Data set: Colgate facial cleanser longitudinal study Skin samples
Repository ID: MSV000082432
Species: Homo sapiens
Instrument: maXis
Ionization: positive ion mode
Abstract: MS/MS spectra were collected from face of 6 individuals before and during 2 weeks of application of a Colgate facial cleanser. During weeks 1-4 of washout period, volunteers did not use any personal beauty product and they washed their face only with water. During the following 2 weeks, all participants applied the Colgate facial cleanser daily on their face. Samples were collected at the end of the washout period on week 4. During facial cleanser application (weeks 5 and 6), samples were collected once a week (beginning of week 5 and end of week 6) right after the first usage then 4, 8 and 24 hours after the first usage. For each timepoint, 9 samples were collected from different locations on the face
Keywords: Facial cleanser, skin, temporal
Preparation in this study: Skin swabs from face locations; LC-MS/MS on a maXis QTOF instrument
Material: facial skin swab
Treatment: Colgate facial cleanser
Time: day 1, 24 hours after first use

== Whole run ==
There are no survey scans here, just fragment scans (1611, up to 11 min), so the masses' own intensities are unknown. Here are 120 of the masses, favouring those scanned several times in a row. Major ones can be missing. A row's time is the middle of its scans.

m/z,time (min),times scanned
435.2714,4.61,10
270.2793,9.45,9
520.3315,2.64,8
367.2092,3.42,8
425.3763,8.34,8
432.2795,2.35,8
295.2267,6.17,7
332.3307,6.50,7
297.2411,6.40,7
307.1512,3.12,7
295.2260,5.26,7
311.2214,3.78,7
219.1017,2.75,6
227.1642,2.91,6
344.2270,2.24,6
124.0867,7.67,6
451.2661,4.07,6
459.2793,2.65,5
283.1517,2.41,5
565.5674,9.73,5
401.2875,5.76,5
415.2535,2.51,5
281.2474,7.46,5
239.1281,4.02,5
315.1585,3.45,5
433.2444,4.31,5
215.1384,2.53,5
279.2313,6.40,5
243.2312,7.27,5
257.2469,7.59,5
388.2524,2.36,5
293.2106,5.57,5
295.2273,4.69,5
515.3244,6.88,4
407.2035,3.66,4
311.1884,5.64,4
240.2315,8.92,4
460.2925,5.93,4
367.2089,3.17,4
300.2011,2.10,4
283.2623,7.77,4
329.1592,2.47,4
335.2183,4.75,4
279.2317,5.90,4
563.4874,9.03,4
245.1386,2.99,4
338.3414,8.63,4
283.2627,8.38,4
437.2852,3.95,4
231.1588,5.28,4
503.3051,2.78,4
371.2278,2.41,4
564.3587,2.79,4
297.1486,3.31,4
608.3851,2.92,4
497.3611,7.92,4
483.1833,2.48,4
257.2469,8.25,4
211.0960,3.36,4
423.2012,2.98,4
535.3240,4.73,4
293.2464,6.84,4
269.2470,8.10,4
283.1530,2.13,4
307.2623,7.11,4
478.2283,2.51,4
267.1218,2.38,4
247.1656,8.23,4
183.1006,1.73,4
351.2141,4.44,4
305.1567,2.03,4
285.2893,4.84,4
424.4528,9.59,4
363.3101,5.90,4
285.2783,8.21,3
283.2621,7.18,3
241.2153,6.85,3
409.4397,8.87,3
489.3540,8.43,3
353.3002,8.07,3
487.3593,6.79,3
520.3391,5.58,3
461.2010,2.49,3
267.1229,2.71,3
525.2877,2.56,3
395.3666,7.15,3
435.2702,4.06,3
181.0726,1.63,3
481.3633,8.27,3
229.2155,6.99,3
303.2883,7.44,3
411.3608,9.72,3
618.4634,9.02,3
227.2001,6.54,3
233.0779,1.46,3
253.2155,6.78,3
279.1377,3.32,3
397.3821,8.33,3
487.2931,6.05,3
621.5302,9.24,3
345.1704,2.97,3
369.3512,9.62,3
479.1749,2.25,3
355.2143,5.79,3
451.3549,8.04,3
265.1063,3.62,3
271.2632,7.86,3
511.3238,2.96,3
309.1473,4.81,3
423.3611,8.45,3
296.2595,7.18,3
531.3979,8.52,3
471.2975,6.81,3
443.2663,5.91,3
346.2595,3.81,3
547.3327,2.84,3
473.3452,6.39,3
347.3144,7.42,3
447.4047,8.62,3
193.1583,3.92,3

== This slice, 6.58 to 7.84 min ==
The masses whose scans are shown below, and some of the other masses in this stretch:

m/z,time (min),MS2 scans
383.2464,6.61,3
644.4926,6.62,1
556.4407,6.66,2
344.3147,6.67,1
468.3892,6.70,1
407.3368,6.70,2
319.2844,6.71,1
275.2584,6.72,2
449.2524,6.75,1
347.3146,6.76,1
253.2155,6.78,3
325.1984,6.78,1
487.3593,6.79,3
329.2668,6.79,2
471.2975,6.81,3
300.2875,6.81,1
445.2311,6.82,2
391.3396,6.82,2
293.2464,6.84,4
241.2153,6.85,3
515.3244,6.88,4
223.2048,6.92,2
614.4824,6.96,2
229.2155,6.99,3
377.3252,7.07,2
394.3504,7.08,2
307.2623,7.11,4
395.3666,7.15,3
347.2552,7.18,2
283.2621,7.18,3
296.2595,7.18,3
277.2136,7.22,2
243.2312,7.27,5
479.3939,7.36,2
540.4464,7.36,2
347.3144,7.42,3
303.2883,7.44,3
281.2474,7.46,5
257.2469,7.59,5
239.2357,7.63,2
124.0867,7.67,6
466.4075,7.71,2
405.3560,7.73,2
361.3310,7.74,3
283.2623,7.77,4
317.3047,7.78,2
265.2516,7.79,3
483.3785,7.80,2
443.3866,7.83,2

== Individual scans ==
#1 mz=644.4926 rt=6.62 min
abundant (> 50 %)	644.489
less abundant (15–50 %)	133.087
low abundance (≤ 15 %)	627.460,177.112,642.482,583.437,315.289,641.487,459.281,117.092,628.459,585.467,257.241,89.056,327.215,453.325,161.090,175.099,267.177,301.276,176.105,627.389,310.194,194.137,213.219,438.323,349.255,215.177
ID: Ion C32H70NO11+, likely [M+NH4]+ of C32H66O11; structure open. Estimated probability 0.75.
Fragment ions:
  m/z 644.489 C32H70NO11+ precursor
  m/z 628.459 C31H66NO11+ (loss of CH4)
  m/z 583.437 C30H63O10+ (loss of C2H7NO)
  m/z 459.281 C20H43O11+
  m/z 349.255 C25H33O+
  m/z 327.215 C18H31O5+
  m/z 315.289 C19H39O3+
  m/z 301.276 C18H37O3+
  m/z 177.112 C8H17O4+
  m/z 133.087 C6H13O3+
  m/z 117.092 C6H13O2+
Ranked candidates for C32H66O11 [M+NH4]+:
  48% CCCCCCCCCCCCOCCOCCOCCOCCOCCOCCOCCOCCOCCOCCO
  5% CCCCCCOCCOCCOCCOCCOCCOCCOCCOCCOCCOCCOCCCCCC
  47% none of these

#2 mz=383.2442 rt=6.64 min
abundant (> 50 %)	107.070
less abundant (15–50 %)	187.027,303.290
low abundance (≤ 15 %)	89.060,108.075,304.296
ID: [M+H]+ of C18H38O6S; probably 2-(2-tetradecoxyethoxy)ethyl hydrogen sulfate, CCCCCCCCCCCCCCOCCOCCOS(=O)(=O)O or a near isomer. Estimated probability 0.74. Likely class: Organic sulfuric acids and derivatives.
Fragment ions:
  m/z 303.290 C18H39O3+ (loss of SO3)
  m/z 187.027 C4H11O6S+
  m/z 107.070 C4H11O3+
  m/z 89.060 C4H9O2+

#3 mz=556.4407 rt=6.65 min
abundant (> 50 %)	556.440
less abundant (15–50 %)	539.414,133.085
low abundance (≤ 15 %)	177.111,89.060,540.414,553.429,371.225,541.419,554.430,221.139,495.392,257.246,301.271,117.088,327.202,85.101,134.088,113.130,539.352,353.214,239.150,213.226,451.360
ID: [M+NH4]+ of C28H58O9; a weak lead is Octaethylene glycol monododecyl ether, CCCCCCCCCCCCOCCOCCOCCOCCOCCOCCOCCOCCO or something close to it. Estimated probability 0.61.
Fragment ions:
  m/z 556.440 C28H62NO9+ precursor
  m/z 540.414 C27H58NO9+ (loss of CH4)
  m/z 539.414 C28H59O9+ (loss of NH3)
  m/z 495.392 C26H55O8+ (loss of C2H7NO)
  m/z 371.225 C16H35O9+
  m/z 327.202 C14H31O8+
  m/z 257.246 C16H33O2+
  m/z 221.139 C10H21O5+
  m/z 177.111 C8H17O4+
  m/z 133.085 C6H13O3+
  m/z 89.060 C4H9O2+
  m/z 85.101 C6H13+

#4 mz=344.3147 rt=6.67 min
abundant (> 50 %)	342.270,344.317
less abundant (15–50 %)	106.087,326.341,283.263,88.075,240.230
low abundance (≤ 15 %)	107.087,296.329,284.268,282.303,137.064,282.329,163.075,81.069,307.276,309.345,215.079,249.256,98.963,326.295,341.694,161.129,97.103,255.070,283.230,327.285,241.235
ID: Ion C20H42NO3+, likely [M+H]+ of C20H41NO3; structure open.

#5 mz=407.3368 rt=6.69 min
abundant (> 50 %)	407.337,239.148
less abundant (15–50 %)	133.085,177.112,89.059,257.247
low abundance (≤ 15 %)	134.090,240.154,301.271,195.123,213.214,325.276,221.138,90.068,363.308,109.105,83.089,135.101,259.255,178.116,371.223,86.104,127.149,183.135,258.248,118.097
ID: [M+H]+ of C22H46O6; a weak lead is Laureth-5, CCCCCCCCCCCCOCCOCCOCCOCCOCCO or something close to it. Estimated probability 0.63. Likely class: Organooxygen compounds.
Fragment ions:
  m/z 407.337 C22H47O6+ precursor
  m/z 325.276 C20H37O3+
  m/z 257.247 C16H33O2+
  m/z 239.148 C10H23O6+
  m/z 195.123 C8H19O5+

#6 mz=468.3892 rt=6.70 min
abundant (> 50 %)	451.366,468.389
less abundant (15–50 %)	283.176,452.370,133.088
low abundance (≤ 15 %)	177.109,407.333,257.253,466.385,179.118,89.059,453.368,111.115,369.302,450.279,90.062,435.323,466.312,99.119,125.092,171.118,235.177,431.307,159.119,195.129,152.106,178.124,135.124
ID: Tentative composition C24H54NO7+. Another ion of the same compound would help confirm this. Estimated probability 0.89.
Fragment ions:
  m/z 468.389 C24H54NO7+ precursor
  m/z 451.366 C24H51O7+ (loss of NH3)
  m/z 369.302 C22H41O4+
  m/z 283.176 C12H27O7+

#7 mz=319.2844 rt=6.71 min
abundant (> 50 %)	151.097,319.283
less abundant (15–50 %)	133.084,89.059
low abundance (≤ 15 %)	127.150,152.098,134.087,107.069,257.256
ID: Ion C18H39O4+, likely [M+H]+ of C18H38O4; structure open. A better scan would help confirm this. Estimated probability 0.74.
Fragment ions:
  m/z 319.283 C18H39O4+ precursor
  m/z 151.097 C6H15O4+

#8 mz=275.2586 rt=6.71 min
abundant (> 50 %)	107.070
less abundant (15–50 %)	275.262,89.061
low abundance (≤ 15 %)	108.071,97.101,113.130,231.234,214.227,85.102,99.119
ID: [M+H]+ of C16H34O3; probably 2-(2-dodecoxyethoxy)ethanol, CCCCCCCCCCCCOCCOCCO or a near isomer. Estimated probability 0.79.
Fragment ions:
  m/z 107.070 C4H11O3+
  m/z 97.101 C7H13+

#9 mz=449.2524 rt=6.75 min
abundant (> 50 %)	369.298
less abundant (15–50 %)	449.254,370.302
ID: [M+Na]+ of C20H42O7S; probably 2-[2-(2-tetradecoxyethoxy)ethoxy]ethyl hydrogen sulfate, CCCCCCCCCCCCCCOCCOCCOCCOS(=O)(=O)O or a near isomer. Estimated probability 0.79. Likely class: Organic sulfuric acids and derivatives.
Fragment ions:
  m/z 449.254 C20H42NaO7S+ precursor
  m/z 369.298 C20H42NaO4+ (loss of SO3)

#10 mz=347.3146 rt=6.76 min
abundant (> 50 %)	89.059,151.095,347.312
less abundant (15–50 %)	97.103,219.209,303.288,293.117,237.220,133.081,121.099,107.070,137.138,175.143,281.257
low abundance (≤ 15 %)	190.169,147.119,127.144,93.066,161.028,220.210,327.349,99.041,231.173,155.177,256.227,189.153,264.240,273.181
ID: Small ions: 107.070 C4H11O3+, 89.059 C4H9O2+. No confident formula. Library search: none.

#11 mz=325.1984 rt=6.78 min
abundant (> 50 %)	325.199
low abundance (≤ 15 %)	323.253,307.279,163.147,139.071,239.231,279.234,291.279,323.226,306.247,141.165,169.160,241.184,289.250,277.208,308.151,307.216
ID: Ion formula C16H30NaO5+; adduct and structure open. Another ion of the same compound would help confirm this.

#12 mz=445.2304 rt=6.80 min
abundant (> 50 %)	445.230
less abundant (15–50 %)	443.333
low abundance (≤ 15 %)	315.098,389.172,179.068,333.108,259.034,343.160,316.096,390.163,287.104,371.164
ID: Tentative composition C20H39NaO7P+.

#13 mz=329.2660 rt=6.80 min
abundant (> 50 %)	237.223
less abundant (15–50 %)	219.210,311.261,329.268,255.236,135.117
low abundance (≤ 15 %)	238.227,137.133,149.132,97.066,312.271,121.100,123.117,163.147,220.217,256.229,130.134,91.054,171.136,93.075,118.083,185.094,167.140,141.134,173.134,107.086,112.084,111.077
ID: Likely the lipid MG 16:1 (C19H36O4, [M+H]+). Estimated probability 0.75.
Fragment ions:
  m/z 329.268 C19H37O4+ precursor
  m/z 311.261 C19H35O3+ (loss of H2O)
  m/z 237.223 C16H29O+ (loss of C3H8O3)
  m/z 219.210 C16H27+
  m/z 149.132 C11H17+
  m/z 137.133 C10H17+
  m/z 135.117 C10H15+
  m/z 123.117 C9H15+
  m/z 121.100 C9H13+
  m/z 107.086 C8H11+
  m/z 91.054 C7H7+

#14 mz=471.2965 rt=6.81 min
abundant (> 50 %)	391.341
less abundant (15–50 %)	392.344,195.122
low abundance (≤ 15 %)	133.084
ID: Tentative composition C22H47O8S+. Another ion of the same compound would help confirm this. Estimated probability 0.71.
Fragment ions:
  m/z 391.341 C22H47O5+ (loss of SO3)

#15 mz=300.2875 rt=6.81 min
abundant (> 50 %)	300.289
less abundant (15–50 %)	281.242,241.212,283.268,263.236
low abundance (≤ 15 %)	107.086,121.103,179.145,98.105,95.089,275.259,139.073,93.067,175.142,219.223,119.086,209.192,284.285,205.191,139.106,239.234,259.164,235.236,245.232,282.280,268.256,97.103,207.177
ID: Ion formula C18H38NO2+; adduct and structure open. A better scan would help confirm this.

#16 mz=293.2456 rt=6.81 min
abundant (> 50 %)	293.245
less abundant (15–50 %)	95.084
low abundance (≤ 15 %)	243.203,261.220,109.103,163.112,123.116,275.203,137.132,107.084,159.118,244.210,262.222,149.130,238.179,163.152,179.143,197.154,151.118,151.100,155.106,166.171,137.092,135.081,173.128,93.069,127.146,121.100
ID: Ion C19H33O2+, likely [M+H]+ of C19H32O2; structure open. Estimated probability 0.80.
Fragment ions:
  m/z 293.245 C19H33O2+ precursor
  m/z 261.220 C18H29O+ (loss of CH4O)
  m/z 197.154 C12H21O2+ (loss of C7H12)
  m/z 179.143 C12H19O+
  m/z 163.112 C11H15O+
  m/z 159.118 C12H15+
  m/z 155.106 C9H15O2+
  m/z 137.132 C10H17+
  m/z 135.081 C9H11O+
  m/z 123.116 C9H15+
  m/z 107.084 C8H11+
  m/z 95.084 C7H11+
  m/z 93.069 C7H9+

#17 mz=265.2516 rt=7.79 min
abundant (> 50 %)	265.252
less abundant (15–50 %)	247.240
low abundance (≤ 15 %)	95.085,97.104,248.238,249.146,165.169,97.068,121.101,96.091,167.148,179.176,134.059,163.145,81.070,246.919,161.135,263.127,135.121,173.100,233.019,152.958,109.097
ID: Ion C18H33O+, likely [M+H]+ of C18H32O; structure open.

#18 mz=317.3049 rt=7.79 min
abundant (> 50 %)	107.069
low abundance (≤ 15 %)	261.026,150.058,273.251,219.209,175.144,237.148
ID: Tentative composition C19H41O3+. A better scan would help confirm this.

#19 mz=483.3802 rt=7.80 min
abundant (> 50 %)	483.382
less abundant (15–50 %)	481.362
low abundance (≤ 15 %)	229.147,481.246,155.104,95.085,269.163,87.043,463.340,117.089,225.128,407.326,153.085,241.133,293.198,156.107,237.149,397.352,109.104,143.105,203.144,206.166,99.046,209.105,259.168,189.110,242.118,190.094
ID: Tentative composition C30H52NaO3+. A better scan would help confirm this.

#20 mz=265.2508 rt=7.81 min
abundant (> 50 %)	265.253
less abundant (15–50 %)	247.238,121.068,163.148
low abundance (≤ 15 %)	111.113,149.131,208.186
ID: Ion C18H33O+, likely [M+H]+ of C18H32O; structure open.

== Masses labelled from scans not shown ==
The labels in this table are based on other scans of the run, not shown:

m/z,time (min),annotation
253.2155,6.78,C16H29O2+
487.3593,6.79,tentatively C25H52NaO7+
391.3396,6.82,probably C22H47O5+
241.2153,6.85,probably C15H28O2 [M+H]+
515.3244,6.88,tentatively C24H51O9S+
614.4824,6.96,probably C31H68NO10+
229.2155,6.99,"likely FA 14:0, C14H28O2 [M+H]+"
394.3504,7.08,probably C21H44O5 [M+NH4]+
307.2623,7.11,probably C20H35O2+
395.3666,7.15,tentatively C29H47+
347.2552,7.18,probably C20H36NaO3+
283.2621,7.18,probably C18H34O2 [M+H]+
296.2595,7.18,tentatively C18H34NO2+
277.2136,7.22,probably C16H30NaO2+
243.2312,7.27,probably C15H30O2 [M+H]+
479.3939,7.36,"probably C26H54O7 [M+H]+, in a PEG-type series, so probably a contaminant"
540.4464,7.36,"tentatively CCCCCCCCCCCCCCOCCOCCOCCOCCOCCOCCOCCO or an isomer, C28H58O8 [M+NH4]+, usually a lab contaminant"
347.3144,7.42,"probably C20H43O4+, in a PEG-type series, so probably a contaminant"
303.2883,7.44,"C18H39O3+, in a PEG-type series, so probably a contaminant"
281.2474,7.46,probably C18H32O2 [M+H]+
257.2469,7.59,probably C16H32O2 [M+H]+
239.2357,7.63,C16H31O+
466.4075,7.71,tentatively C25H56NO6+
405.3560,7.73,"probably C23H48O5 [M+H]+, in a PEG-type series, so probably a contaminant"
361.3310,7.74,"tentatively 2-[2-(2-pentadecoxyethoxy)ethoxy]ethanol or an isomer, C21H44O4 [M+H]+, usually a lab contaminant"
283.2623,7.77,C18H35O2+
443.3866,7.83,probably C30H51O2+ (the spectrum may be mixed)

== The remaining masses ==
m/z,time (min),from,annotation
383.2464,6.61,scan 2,"likely 2-(2-tetradecoxyethoxy)ethyl hydrogen sulfate or an isomer, C18H38O6S [M+H]+, usually a lab contaminant"
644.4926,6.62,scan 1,probably C32H66O11 [M+NH4]+
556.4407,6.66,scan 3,"tentatively Octaethylene glycol monododecyl ether or an isomer, C28H58O9 [M+NH4]+, usually a lab contaminant"
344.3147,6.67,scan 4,probably C20H41NO3 [M+H]+
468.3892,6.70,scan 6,tentatively C24H54NO7+
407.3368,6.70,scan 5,"tentatively Laureth-5 or an isomer, C22H46O6 [M+H]+, usually a lab contaminant"
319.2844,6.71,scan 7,"probably C18H38O4 [M+H]+, in a PEG-type series, so probably a contaminant"
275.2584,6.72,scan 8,"likely 2-(2-dodecoxyethoxy)ethanol or an isomer, C16H34O3 [M+H]+, usually a lab contaminant"
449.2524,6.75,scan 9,"likely 2-[2-(2-tetradecoxyethoxy)ethoxy]ethyl hydrogen sulfate or an isomer, C20H42O7S [M+Na]+, usually a lab contaminant"
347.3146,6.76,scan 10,unlabelled
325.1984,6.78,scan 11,probably C16H30NaO5+
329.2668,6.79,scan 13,"likely MG 16:1, C19H36O4 [M+H]+"
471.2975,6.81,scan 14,tentatively C22H47O8S+
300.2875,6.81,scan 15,probably C18H38NO2+
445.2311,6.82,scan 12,tentatively C20H39NaO7P+
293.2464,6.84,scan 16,probably C19H32O2 [M+H]+
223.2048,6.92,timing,probably [M+H-H2O]+ of the molecule that gives 241.2153 (C15H28O2)
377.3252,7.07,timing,probably [M+H]+ of the molecule that gives 394.3504 (C21H44O5)
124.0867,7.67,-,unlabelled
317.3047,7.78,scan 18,"tentatively C19H41O3+, in a PEG-type series, so probably a contaminant"
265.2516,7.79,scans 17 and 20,probably C18H32O [M+H]+
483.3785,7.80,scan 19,tentatively C30H52NaO3+

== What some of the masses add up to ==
- At 6.85 min, 2 masses probably come from one molecule, C15H28O2: 241.2153 [M+H]+ and 223.2048 [M+H-H2O]+.
- At 7.08 min, 2 masses probably come from one molecule, C21H44O5: 394.3504 [M+NH4]+ and 377.3252 [M+H]+.